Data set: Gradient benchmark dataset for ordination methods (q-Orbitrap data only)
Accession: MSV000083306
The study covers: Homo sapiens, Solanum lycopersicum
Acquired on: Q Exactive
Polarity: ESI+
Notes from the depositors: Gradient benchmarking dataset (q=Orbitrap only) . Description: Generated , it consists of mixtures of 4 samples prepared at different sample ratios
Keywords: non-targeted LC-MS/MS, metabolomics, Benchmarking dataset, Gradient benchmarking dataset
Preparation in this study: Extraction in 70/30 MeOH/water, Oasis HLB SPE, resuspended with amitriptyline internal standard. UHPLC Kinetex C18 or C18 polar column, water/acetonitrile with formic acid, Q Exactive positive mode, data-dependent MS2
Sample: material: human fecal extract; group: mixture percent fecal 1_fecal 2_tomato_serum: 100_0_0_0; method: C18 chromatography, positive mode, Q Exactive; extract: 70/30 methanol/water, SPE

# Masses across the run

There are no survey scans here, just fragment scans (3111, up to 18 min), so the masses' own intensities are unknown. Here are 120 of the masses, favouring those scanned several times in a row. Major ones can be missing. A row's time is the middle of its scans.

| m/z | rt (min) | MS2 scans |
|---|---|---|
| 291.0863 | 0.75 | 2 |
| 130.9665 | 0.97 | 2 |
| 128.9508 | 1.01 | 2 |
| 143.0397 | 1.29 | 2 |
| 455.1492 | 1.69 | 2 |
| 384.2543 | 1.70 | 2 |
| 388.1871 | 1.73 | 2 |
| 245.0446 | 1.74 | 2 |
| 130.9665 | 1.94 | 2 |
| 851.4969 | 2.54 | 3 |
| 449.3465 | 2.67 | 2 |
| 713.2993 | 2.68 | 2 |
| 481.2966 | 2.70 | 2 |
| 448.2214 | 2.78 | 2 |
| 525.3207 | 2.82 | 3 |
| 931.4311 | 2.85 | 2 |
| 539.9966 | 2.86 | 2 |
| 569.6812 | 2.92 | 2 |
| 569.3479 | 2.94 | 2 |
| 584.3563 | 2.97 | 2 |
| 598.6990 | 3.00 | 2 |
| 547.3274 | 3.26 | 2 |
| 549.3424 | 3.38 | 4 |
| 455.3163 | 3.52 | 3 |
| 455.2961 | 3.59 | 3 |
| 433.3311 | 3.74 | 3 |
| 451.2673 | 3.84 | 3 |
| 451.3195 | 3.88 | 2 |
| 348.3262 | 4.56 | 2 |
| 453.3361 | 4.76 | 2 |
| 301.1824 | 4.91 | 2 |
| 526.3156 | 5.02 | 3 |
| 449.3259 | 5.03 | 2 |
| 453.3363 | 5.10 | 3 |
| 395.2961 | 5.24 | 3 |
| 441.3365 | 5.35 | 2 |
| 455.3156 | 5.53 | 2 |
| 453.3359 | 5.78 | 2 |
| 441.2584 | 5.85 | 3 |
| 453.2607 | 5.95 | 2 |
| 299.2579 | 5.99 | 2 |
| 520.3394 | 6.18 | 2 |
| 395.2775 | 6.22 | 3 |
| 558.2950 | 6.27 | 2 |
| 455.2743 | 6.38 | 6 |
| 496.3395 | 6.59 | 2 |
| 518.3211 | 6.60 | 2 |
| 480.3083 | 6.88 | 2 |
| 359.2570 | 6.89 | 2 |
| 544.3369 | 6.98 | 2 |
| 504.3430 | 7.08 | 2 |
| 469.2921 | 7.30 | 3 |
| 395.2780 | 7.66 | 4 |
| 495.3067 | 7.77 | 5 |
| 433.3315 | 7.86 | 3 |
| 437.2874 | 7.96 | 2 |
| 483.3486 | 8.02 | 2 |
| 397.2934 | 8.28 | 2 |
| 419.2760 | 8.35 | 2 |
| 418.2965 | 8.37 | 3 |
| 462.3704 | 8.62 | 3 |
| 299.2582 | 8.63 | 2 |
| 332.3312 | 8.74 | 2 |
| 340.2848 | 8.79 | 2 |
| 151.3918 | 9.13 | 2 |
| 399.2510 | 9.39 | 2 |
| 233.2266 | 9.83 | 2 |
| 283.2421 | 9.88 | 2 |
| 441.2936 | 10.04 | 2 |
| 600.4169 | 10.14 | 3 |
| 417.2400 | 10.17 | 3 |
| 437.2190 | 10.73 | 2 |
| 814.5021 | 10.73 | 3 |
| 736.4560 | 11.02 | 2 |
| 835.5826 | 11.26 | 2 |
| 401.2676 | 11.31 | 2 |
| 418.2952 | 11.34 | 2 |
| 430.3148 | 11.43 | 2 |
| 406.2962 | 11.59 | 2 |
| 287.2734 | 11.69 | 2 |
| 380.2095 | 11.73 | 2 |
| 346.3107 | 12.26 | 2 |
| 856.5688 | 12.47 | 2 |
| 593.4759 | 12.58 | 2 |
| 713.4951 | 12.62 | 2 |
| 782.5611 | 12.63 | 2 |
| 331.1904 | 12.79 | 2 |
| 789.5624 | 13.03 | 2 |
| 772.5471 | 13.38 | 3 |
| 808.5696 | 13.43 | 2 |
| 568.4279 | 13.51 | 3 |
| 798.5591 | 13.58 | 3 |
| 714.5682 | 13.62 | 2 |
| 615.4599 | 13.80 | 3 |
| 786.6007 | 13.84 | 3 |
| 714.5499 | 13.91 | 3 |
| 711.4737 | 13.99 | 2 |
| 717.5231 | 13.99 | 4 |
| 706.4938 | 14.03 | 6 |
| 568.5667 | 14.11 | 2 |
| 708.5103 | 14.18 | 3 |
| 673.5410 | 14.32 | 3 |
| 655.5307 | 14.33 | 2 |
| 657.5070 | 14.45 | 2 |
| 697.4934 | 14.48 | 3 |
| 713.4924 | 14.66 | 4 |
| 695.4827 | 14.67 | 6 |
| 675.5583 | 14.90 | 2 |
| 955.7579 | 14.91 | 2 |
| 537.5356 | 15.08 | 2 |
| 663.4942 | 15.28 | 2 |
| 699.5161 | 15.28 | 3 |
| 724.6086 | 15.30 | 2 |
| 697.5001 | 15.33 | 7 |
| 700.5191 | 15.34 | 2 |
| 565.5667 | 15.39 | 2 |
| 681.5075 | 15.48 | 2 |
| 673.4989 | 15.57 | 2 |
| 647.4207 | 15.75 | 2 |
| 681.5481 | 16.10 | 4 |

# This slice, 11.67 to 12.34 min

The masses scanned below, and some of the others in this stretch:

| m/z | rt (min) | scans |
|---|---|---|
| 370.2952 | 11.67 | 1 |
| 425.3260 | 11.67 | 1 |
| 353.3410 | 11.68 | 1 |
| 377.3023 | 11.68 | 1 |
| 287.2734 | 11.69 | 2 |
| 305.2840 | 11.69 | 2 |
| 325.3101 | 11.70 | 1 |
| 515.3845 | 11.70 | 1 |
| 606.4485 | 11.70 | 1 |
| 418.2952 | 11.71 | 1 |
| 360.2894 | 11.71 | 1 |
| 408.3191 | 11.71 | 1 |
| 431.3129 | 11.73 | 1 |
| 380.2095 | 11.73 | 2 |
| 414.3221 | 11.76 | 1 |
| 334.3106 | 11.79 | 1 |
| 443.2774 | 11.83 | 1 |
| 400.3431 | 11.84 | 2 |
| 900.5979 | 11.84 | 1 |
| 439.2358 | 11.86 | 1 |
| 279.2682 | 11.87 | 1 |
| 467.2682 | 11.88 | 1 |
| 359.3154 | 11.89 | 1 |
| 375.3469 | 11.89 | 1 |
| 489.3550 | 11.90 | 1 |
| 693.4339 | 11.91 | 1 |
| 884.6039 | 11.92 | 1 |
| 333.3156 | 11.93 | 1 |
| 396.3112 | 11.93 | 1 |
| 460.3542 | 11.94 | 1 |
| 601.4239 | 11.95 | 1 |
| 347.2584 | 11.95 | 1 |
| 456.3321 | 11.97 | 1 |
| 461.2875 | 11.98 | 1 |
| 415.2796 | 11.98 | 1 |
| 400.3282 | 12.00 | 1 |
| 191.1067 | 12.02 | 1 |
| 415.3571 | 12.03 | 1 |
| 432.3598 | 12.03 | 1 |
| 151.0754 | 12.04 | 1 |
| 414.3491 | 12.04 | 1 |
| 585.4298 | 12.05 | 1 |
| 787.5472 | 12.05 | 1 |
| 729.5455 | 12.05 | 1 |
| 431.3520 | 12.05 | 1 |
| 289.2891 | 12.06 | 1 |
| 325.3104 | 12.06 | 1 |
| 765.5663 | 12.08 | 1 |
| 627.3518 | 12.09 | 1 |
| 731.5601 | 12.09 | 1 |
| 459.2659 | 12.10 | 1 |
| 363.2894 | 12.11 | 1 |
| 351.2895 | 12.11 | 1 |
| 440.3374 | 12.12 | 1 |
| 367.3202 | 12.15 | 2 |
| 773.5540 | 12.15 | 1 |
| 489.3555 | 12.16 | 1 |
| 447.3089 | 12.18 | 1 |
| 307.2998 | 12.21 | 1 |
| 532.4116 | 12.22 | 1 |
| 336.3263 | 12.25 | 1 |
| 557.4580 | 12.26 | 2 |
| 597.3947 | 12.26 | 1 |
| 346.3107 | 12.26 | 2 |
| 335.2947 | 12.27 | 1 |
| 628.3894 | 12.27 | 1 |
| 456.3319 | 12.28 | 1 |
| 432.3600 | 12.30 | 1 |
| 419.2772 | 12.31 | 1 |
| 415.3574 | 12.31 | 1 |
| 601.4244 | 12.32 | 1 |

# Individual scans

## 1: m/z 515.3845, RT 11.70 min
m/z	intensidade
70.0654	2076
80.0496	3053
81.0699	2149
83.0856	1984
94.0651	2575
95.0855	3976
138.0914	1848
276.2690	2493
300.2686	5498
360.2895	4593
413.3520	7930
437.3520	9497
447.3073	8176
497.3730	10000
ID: Ion formula probably C31H51N2O4+. (p = 0.54).
Peak assignments:
70.0654: C4H8N+
80.0496: C5H6N+
81.0699: C6H9+
83.0856: C6H11+
94.0651: C6H8N+
95.0855: C7H11+
138.0914: C8H12NO+
276.2690: C19H34N+
300.2686: C21H34N+
360.2895: C23H38NO2+
413.3520: C27H45N2O+
437.3520: C29H45N2O+ (loss of C2H6O3)
497.3730: C31H49N2O3+ (loss of H2O)

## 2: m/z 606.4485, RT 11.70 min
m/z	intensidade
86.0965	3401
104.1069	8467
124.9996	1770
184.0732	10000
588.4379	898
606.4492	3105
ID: [M+H]+ of LPC 24:1, C32H64NO7P (rule-based lipid annotation). Double-bond position and branching are not determined.
Peak assignments:
86.0965: C5H12N+
104.1069: C5H14NO+
124.9996: C2H6O4P+
184.0732: C5H15NO4P+
588.4379: C32H63NO6P+ (loss of H2O)
606.4492: C32H65NO7P+ precursor

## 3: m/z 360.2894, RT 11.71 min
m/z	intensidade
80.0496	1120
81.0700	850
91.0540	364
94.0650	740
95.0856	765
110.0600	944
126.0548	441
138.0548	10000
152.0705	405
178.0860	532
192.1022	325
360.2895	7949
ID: Ion formula C23H38NO2+; adduct and structure open. (p = 0.99).
Peak assignments:
80.0496: C5H6N+
81.0700: C6H9+
94.0650: C6H8N+
95.0856: C7H11+
110.0600: C6H8NO+
126.0548: C6H8NO2+
138.0548: C7H8NO2+
152.0705: C8H10NO2+
178.0860: C10H12NO2+
360.2895: C23H38NO2+ precursor

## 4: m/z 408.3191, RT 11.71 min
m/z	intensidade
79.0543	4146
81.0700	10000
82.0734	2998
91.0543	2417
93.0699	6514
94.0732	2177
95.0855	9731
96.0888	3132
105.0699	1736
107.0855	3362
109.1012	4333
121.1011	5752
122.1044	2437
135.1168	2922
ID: Small ions: 109.1012 C8H13+, 107.0855 C8H11+, 105.0699 C8H9+, 95.0855 C7H11+, 93.0699 C7H9+, 91.0543 C7H7+, 81.0700 C6H9+, 79.0543 C6H7+.

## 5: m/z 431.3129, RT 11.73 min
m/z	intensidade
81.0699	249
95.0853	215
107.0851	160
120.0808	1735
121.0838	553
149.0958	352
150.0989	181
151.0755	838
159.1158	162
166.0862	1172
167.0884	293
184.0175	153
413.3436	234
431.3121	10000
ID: Candidate ion formulas, none certain: C22H43N2O6+ 0.09. Small ions: 151.0755 C9H11O2+, 149.0958 C10H13O+, 120.0808 C8H10N+, 107.0851 C8H11+, 95.0853 C7H11+, 81.0699 C6H9+.

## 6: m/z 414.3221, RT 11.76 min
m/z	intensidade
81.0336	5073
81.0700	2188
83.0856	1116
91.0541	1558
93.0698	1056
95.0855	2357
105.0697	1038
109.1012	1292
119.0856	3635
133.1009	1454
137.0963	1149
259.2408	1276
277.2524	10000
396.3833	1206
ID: C23H44NO5+; most likely C23H40O5 as [M+NH4]+. No structure assigned. (p = 0.78).
Peak assignments:
81.0336: C5H5O+
81.0700: C6H9+
83.0856: C6H11+
91.0541: C7H7+
93.0698: C7H9+
95.0855: C7H11+
105.0697: C8H9+
109.1012: C8H13+
119.0856: C9H11+
137.0963: C9H13O+
277.2524: C19H33O+

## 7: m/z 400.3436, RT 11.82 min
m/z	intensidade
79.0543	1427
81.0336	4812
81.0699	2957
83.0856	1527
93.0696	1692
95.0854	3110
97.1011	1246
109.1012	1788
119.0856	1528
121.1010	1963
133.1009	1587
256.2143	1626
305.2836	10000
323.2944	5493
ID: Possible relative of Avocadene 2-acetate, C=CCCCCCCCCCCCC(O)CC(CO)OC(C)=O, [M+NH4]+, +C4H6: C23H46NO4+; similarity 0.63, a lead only. Candidate ion formulas, none certain: C23H46NO4+ 0.50. Under C23H46NO4+: assigned ions: 323.2944 C21H39O2+, 305.2836 C21H37O+, 119.0856 C9H11+, 109.1012 C8H13+, 97.1011 C7H13+, 95.0854 C7H11+, 93.0696 C7H9+, 83.0856 C6H11+, 81.0699 C6H9+, 81.0336 C5H5O+, 79.0543 C6H7+.

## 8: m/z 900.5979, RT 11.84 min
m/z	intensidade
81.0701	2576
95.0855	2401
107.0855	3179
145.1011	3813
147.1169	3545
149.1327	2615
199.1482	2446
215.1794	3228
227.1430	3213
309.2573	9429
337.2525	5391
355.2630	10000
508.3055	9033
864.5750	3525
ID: Losses from the precursor: 2 H2O to 864.5750. Small ions: 149.1327 C11H17+, 147.1169 C11H15+, 145.1011 C11H13+, 107.0855 C8H11+, 95.0855 C7H11+, 81.0701 C6H9+.

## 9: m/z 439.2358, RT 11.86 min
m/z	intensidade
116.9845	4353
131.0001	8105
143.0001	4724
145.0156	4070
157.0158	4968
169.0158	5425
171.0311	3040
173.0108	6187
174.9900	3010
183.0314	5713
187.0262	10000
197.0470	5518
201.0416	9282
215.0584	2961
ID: Not annotated.

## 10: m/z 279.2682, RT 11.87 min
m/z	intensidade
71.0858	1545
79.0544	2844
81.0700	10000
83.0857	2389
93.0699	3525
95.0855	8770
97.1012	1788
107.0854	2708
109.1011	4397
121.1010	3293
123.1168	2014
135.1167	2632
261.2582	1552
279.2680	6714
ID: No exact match. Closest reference: FA 20:3 ([M+H]+ 307.2632), shifted by -27.9949 (-CO). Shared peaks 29, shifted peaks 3. So [M+H]+ of C19H34O. The formula is firmer than the structure.
Peak assignments:
71.0858: C5H11+
79.0544: C6H7+
81.0700: C6H9+
83.0857: C6H11+
93.0699: C7H9+
95.0855: C7H11+
97.1012: C7H13+
107.0854: C8H11+
109.1011: C8H13+
261.2582: C19H33+ (loss of H2O)
279.2680: C19H35O+ precursor

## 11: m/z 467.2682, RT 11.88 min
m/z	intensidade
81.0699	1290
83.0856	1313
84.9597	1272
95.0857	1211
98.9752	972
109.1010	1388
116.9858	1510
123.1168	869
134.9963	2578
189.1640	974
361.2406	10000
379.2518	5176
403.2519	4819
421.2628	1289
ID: Losses from the precursor: CH2O2 to 421.2628, CH2O2 + H2O to 403.2519. Small ions: 109.1010 C8H13+, 95.0857 C7H11+, 83.0856 C6H11+, 81.0699 C6H9+.

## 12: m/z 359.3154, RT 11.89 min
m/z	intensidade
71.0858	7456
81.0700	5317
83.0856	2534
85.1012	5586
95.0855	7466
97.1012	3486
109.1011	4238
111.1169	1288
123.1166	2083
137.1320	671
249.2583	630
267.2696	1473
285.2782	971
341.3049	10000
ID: C21H43O4+; most likely C21H42O4 as [M+H]+. No structure assigned. (p = 0.97). Class: Glycerolipids.
Peak assignments:
71.0858: C5H11+
81.0700: C6H9+
83.0856: C6H11+
85.1012: C6H13+
95.0855: C7H11+
97.1012: C7H13+
109.1011: C8H13+
111.1169: C8H15+
137.1320: C10H17+
249.2583: C18H33+
285.2782: C18H37O2+ (loss of C3H6O2)
341.3049: C21H41O3+ (loss of H2O)

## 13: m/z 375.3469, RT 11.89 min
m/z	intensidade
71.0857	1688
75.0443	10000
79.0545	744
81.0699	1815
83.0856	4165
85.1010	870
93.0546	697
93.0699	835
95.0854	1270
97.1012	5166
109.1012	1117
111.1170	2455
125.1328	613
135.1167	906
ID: C22H47O4+; most likely C22H46O4 as [M+H]+. No structure assigned. (p = 0.97).
Peak assignments:
71.0857: C5H11+
75.0443: C3H7O2+
79.0545: C6H7+
81.0699: C6H9+
83.0856: C6H11+
85.1010: C6H13+
93.0546: C3H9O3+
93.0699: C7H9+
95.0854: C7H11+
97.1012: C7H13+
109.1012: C8H13+
111.1170: C8H15+
125.1328: C9H17+
Possible structures for C22H46O4 [M+H]+ (probability):
1-o-(2r-hydroxy-nonadecyl)-glycerol, CCCCCCCCCCCCCCCCCC(O)COCC(O)CO 14%
none of these 86%

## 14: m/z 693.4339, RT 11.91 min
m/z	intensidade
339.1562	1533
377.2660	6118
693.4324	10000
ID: Ion formula probably C40H62NaO8+. (p = 0.50).
Peak assignments:
339.1562: C19H24NaO4+
377.2660: C21H38NaO4+
693.4324: C40H62NaO8+ precursor

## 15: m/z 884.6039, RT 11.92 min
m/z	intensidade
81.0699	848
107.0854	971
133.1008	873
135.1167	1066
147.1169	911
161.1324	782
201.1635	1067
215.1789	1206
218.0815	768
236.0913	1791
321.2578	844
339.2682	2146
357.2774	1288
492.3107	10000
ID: Small ions: 161.1324 C12H17+, 147.1169 C11H15+, 107.0854 C8H11+, 81.0699 C6H9+.

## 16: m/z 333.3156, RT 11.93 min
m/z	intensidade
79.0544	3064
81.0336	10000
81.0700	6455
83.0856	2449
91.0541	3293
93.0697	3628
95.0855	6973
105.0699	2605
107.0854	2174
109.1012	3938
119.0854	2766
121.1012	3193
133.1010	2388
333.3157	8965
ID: Ion formula C23H41O+; adduct and structure open. (p = 0.99).
Peak assignments:
79.0544: C6H7+
81.0336: C5H5O+
81.0700: C6H9+
83.0856: C6H11+
91.0541: C7H7+
93.0697: C7H9+
95.0855: C7H11+
105.0699: C8H9+
107.0854: C8H11+
109.1012: C8H13+
119.0854: C9H11+
333.3157: C23H41O+ precursor

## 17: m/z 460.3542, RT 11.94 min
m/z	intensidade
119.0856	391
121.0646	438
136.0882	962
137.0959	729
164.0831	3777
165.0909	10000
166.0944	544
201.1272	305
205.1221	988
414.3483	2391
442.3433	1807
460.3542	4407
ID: Candidate ion formulas, none certain: C27H46N3O3+ 0.70; C25H51NO4P+ 0.29. The first would be C27H45N3O3 as [M+H]+. Under C27H46N3O3+: peaks explained: 442.3433 C27H44N3O2+, 414.3483 C26H44N3O+, 205.1221 C13H17O2+, 165.0909 C10H13O2+, 137.0959 C9H13O+, 121.0646 C8H9O+. Losses from the precursor: H2O to 442.3433, CH2O2 to 414.3483.

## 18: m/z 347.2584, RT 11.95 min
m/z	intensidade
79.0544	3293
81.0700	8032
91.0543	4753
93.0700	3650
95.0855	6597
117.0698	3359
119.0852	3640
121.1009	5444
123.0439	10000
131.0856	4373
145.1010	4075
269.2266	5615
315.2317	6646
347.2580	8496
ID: Ion formula C22H35O3+; adduct and structure open. (p = 1.00).
Peak assignments:
79.0544: C6H7+
81.0700: C6H9+
91.0543: C7H7+
93.0700: C7H9+
95.0855: C7H11+
117.0698: C9H9+
119.0852: C9H11+
123.0439: C7H7O2+
131.0856: C10H11+
145.1010: C11H13+
269.2266: C20H29+ (loss of C2H6O3)
315.2317: C21H31O2+ (loss of CH4O)
347.2580: C22H35O3+ precursor

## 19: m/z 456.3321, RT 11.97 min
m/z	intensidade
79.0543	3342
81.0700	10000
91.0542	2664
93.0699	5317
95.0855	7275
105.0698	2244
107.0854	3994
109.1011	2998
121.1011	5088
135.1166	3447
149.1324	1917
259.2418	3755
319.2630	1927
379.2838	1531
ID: Ion formula C25H46NO6+; adduct and structure open. (p = 0.98).
Peak assignments:
79.0543: C6H7+
81.0700: C6H9+
91.0542: C7H7+
93.0699: C7H9+
95.0855: C7H11+
105.0698: C8H9+
107.0854: C8H11+
109.1011: C8H13+
149.1324: C11H17+
259.2418: C19H31+
319.2630: C21H35O2+
379.2838: C23H39O4+ (loss of C2H7NO2)

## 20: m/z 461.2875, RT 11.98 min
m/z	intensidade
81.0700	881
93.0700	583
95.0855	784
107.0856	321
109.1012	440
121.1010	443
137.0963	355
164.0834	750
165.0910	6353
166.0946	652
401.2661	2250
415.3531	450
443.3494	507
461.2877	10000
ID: C25H42NaO6+; most likely C25H42O6 as [M+Na]+. No structure assigned. Another ion of the same compound would help confirm this. (p = 0.91).
Peak assignments:
81.0700: C6H9+
93.0700: C7H9+
95.0855: C7H11+
107.0856: C8H11+
109.1012: C8H13+
137.0963: C9H13O+
164.0834: C10H12O2+•
165.0910: C10H13O2+
401.2661: C23H38NaO4+ (loss of C2H4O2)
461.2877: C25H42NaO6+ precursor

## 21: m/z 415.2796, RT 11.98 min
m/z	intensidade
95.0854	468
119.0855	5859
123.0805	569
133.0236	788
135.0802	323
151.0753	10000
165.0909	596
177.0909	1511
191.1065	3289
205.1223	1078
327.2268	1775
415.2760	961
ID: Candidate ion formulas, none certain: C21H39N2O6+ 0.29. Small ions: 151.0753 C9H11O2+, 123.0805 C8H11O+, 119.0855 C9H11+.

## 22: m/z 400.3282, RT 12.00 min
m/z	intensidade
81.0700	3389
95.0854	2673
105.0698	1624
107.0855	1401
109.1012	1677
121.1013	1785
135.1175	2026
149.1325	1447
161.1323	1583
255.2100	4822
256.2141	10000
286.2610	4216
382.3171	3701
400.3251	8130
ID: Ion formula probably C27H43O2+. What was isolated is the M+1 isotope of that ion. (p = 0.66)

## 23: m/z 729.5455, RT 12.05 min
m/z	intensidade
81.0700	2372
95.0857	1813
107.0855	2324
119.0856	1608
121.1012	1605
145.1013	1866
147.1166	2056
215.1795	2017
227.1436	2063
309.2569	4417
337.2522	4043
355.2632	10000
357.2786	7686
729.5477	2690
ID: Candidate ion formulas, none certain: C48H73O5+ 0.70; C41H78O8P+ 0.10. The first would be C48H72O5 as [M+H]+. Under C48H73O5+: fragment formulas: 357.2786 C24H37O2+, 355.2632 C24H35O2+, 337.2522 C24H33O+, 309.2569 C23H33+, 227.1436 C16H19O+, 215.1795 C16H23+, 147.1166 C11H15+, 145.1013 C11H13+, 119.0856 C9H11+, 107.0855 C8H11+, 95.0857 C7H11+, 81.0700 C6H9+.

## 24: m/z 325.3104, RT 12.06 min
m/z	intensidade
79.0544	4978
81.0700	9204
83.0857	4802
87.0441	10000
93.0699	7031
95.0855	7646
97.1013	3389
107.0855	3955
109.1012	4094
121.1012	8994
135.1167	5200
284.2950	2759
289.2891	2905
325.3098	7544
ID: Tentatively the lipid FA 21:1 (C21H40O2, [M+H]+). (p = 0.68).
Peak assignments:
79.0544: C6H7+
81.0700: C6H9+
83.0857: C6H11+
87.0441: C4H7O2+
93.0699: C7H9+
95.0855: C7H11+
97.1013: C7H13+
107.0855: C8H11+
109.1012: C8H13+
289.2891: C21H37+ (loss of 2 H2O)
325.3098: C21H41O2+ precursor

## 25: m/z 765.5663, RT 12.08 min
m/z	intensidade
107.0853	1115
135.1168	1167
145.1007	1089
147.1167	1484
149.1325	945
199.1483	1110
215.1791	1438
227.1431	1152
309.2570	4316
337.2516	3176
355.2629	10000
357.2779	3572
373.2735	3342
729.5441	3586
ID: Ion formula probably C48H77O7+. (p = 0.66).
Peak assignments:
107.0853: C8H11+
145.1007: C11H13+
147.1167: C11H15+
149.1325: C11H17+
199.1483: C15H19+
215.1791: C16H23+
227.1431: C16H19O+
309.2570: C23H33+
337.2516: C24H33O+
355.2629: C24H35O2+
357.2779: C24H37O2+
373.2735: C24H37O3+
729.5441: C48H73O5+ (loss of 2 H2O)
Possible structures for C48H76O7 [M+H]+ (probability):
CC(CCC(=O)OC1CCC2(C)C(CCC3C2CC(O)C2(C)C(C(C)CCC(=O)O)CCC32)C1)C1CCC2C3CCC4CC(O)CCC4(C)C3CC(=O)C12C 15%
CC(CCC(=O)O)C1CCC2C3C(O)CC4CC(OC(=O)CCC(C)C5CCC6C7CCC8CC(O)CCC8(C)C7CC(=O)C56C)CCC4(C)C3CCC12C (in silico) 4%
none of these 81%

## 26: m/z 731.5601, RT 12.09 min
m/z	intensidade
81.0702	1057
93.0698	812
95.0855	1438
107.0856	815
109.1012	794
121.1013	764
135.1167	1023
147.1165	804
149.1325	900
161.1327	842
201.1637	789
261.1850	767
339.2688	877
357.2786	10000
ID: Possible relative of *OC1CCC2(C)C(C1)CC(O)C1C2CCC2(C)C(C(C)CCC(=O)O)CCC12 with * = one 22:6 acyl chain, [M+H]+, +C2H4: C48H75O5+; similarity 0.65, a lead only. Candidate ion formulas, none certain: C48H75O5+ 0.50; C41H80O8P+ 0.46. The first would be C48H74O5 as [M+H]+. Under C48H75O5+: assigned product ions: 357.2786 C24H37O2+, 339.2688 C24H35O+, 261.1850 C17H25O2+, 201.1637 C15H21+, 161.1327 C12H17+, 149.1325 C11H17+, 147.1165 C11H15+, 109.1012 C8H13+, 107.0856 C8H11+, 95.0855 C7H11+, 93.0698 C7H9+, 81.0702 C6H9+.

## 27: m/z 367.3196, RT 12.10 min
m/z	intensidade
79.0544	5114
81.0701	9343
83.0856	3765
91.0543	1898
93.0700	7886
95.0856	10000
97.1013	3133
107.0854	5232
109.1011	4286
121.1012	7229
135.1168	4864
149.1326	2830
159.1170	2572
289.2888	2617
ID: Level 3: related to the [M+H-H2O]+ ion of Avocadene 1-acetate, C=CCCCCCCCCCCCC(O)CC(O)COC(C)=O, with +C4H8 (+56.0626 Da). (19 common, 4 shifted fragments) Ion formula C23H43O3+. The link is tentative.
Peak assignments:
79.0544: C6H7+
81.0701: C6H9+
83.0856: C6H11+
91.0543: C7H7+
93.0700: C7H9+
95.0856: C7H11+
97.1013: C7H13+
107.0854: C8H11+
109.1011: C8H13+
149.1326: C11H17+
289.2888: C21H37+ (loss of C2H6O3)

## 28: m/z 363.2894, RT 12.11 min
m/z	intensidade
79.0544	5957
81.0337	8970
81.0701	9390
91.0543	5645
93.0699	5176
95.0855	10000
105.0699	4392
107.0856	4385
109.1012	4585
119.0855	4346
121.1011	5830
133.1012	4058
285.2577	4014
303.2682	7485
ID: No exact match. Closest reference: 5-(1,2,4a,5-tetramethyl-7-oxo-3,4,8,8a-tetrahydro-2H-naphthalen-1-yl)-3-methylpentanoic acid, CC1=CC(=O)CC2C1(C)CCC(C)C2(C)CCC(C)CC(=O)O ([M+H]+ 321.2424), shifted by +42.0470 (+C3H6). (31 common, 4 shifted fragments) That gives C23H38O3 ([M+H]+). The formula is firmer than the structure.
Peak assignments:
79.0544: C6H7+
81.0701: C6H9+
91.0543: C7H7+
93.0699: C7H9+
95.0855: C7H11+
105.0699: C8H9+
107.0856: C8H11+
109.1012: C8H13+
119.0855: C9H11+

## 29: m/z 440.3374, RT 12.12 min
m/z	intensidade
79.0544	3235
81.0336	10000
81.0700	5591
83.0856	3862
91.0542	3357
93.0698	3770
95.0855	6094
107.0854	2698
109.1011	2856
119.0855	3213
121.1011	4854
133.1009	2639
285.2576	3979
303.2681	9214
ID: Ion formula C25H46NO5+; adduct and structure open. (p = 0.98). Class: Fatty Acyls.
Peak assignments:
79.0544: C6H7+
81.0336: C5H5O+
81.0700: C6H9+
83.0856: C6H11+
91.0542: C7H7+
93.0698: C7H9+
95.0855: C7H11+
107.0854: C8H11+
109.1011: C8H13+
119.0855: C9H11+
303.2681: C21H35O+

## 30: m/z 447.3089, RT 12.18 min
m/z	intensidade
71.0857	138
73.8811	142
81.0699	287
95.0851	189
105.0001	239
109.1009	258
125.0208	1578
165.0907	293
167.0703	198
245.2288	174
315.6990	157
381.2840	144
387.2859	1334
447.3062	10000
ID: Small ions: 167.0703 C9H11O3+, 109.1009 C8H13+, 95.0851 C7H11+, 81.0699 C6H9+, 71.0857 C5H11+.

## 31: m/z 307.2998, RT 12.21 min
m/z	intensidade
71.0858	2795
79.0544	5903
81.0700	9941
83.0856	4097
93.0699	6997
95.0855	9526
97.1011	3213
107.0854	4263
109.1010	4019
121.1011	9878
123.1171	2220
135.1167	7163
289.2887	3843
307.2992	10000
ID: Ion formula C21H39O+; adduct and structure open. (p = 0.99).
Peak assignments:
71.0858: C5H11+
79.0544: C6H7+
81.0700: C6H9+
83.0856: C6H11+
93.0699: C7H9+
95.0855: C7H11+
97.1011: C7H13+
107.0854: C8H11+
109.1010: C8H13+
289.2887: C21H37+ (loss of H2O)
307.2992: C21H39O+ precursor

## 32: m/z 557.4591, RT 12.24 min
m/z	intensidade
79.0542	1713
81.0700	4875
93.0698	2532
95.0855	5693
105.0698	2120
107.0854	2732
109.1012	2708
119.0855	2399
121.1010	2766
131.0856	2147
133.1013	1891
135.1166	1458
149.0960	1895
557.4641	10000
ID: Candidate ion formulas, none certain: C33H65O4S+ 0.79. The first would be C33H64O4S as [M+H]+. Under C33H65O4S+: fragment formulas: 149.0960 C10H13O+, 131.0856 C10H11+, 119.0855 C9H11+, 109.1012 C8H13+, 107.0854 C8H11+, 105.0698 C8H9+, 95.0855 C7H11+, 93.0698 C7H9+, 81.0700 C6H9+, 79.0542 C6H7+.

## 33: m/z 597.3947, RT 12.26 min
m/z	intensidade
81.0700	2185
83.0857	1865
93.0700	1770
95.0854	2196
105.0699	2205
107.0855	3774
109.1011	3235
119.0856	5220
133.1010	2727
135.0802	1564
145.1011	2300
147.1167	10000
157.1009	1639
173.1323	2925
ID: Ion formula C40H53O4+; adduct and structure open. (p = 1.00). Class: Prenol lipids.
Peak assignments:
81.0700: C6H9+
83.0857: C6H11+
93.0700: C7H9+
95.0854: C7H11+
105.0699: C8H9+
107.0855: C8H11+
109.1011: C8H13+
119.0856: C9H11+
135.0802: C9H11O+
145.1011: C11H13+
147.1167: C11H15+
157.1009: C12H13+
173.1323: C13H17+

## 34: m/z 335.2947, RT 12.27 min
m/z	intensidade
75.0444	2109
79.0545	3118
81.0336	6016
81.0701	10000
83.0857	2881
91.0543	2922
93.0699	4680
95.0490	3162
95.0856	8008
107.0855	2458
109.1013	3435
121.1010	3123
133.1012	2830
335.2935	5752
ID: Ion formula C22H39O2+; adduct and structure open. (p = 1.00). Class: Fatty Acyls.
Peak assignments:
75.0444: C3H7O2+
79.0545: C6H7+
81.0336: C5H5O+
81.0701: C6H9+
83.0857: C6H11+
91.0543: C7H7+
93.0699: C7H9+
95.0490: C6H7O+
95.0856: C7H11+
107.0855: C8H11+
109.1013: C8H13+
335.2935: C22H39O2+ precursor

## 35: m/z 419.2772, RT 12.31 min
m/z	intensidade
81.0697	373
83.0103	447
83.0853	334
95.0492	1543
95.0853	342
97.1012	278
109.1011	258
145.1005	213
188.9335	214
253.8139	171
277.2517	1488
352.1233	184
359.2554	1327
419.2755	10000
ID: C23H40NaO5+; most likely C23H40O5 as [M+Na]+. No structure assigned. (p = 0.91).
Peak assignments:
81.0697: C6H9+
83.0103: C2H4NaO2+
83.0853: C6H11+
95.0492: C6H7O+
95.0853: C7H11+
97.1012: C7H13+
109.1011: C8H13+
145.1005: C11H13+
277.2517: C19H33O+
359.2554: C21H36NaO3+ (loss of C2H4O2)
419.2755: C23H40NaO5+ precursor

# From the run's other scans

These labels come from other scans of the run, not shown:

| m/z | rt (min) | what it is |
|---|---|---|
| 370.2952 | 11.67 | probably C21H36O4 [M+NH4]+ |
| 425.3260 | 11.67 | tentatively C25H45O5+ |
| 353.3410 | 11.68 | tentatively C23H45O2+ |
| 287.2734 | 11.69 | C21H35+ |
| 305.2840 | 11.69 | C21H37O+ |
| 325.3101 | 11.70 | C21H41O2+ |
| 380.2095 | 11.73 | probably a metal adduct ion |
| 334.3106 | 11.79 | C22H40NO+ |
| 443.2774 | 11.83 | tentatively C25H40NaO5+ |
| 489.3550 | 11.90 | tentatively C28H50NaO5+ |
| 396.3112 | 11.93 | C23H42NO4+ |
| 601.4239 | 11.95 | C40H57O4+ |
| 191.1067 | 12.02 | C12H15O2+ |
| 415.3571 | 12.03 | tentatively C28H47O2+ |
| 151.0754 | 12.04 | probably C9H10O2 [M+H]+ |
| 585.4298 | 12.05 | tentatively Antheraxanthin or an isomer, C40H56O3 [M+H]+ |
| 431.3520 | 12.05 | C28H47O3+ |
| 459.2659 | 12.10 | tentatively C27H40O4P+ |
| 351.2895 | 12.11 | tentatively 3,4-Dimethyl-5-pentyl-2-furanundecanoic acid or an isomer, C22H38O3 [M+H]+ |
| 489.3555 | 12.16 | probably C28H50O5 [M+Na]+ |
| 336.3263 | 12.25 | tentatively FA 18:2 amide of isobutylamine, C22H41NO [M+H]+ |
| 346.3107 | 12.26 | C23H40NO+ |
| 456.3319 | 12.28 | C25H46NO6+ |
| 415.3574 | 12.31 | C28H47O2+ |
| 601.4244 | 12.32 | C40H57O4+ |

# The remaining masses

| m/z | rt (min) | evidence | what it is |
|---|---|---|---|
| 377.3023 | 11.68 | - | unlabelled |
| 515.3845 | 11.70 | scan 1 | tentatively C31H51N2O4+ |
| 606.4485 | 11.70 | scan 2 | LPC 24:1, C32H64NO7P [M+H]+ |
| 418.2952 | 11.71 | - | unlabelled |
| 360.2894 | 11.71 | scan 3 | C23H38NO2+ |
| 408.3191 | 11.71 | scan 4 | unlabelled |
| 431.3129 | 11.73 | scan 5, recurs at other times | unlabelled (perhaps background, or a peak's tail) |
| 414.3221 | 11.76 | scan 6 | probably C23H40O5 [M+NH4]+ |
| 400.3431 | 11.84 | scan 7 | unlabelled |
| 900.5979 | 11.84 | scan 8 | unlabelled |
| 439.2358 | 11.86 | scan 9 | unlabelled |
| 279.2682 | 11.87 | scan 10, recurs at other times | probably C19H34O [M+H]+ (perhaps background, or a peak's tail) |
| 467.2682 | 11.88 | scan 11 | unlabelled |
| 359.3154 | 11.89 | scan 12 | probably C21H42O4 [M+H]+ |
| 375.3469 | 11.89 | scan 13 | probably C22H46O4 [M+H]+ |
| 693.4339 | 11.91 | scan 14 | tentatively C40H62NaO8+ |
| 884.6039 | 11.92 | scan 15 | unlabelled |
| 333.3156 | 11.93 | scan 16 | C23H41O+ |
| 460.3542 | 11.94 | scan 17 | unlabelled |
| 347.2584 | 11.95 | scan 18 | C22H35O3+ |
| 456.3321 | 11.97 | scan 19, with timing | probably [M+NH4]+ of the molecule that gives 461.2875 (C25H42O6) |
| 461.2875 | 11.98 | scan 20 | probably C25H42O6 [M+Na]+ |
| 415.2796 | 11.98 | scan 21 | unlabelled |
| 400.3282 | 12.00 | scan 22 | perhaps an isotope peak of C27H43O2+ |
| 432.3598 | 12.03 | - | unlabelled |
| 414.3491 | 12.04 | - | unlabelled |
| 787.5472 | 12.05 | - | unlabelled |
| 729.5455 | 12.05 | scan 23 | unlabelled |
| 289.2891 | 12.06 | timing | probably [M+H-2H2O]+ of the molecule that gives 325.3104 (tentatively FA 21:1) |
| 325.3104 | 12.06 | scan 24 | tentatively FA 21:1, C21H40O2 [M+H]+ |
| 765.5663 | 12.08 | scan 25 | tentatively C48H77O7+ |
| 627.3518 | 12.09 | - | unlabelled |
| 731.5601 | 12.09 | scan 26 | unlabelled |
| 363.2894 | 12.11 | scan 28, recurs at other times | probably C23H38O3 [M+H]+ (perhaps background, or a peak's tail) |
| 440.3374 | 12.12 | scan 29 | C25H46NO5+ |
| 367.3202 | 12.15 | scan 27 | C23H43O3+ |
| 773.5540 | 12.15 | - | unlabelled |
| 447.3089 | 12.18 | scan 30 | unlabelled |
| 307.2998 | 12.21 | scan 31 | C21H39O+ |
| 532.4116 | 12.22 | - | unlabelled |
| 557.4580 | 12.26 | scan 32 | unlabelled |
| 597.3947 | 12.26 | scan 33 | C40H53O4+ |
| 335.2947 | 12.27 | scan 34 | C22H39O2+ |
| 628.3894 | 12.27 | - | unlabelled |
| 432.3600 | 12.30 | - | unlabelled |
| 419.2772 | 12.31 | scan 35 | probably C23H40O5 [M+Na]+ |

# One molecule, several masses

- At 11.98 min, 2 masses probably come from one molecule, C25H42O6: 461.2875 [M+Na]+ and 456.3321 [M+NH4]+.
- At 12.06 min, 2 masses probably come from one molecule, tentatively FA 21:1 (C21H40O2): 325.3104 [M+H]+ and 289.2891 [M+H-2H2O]+.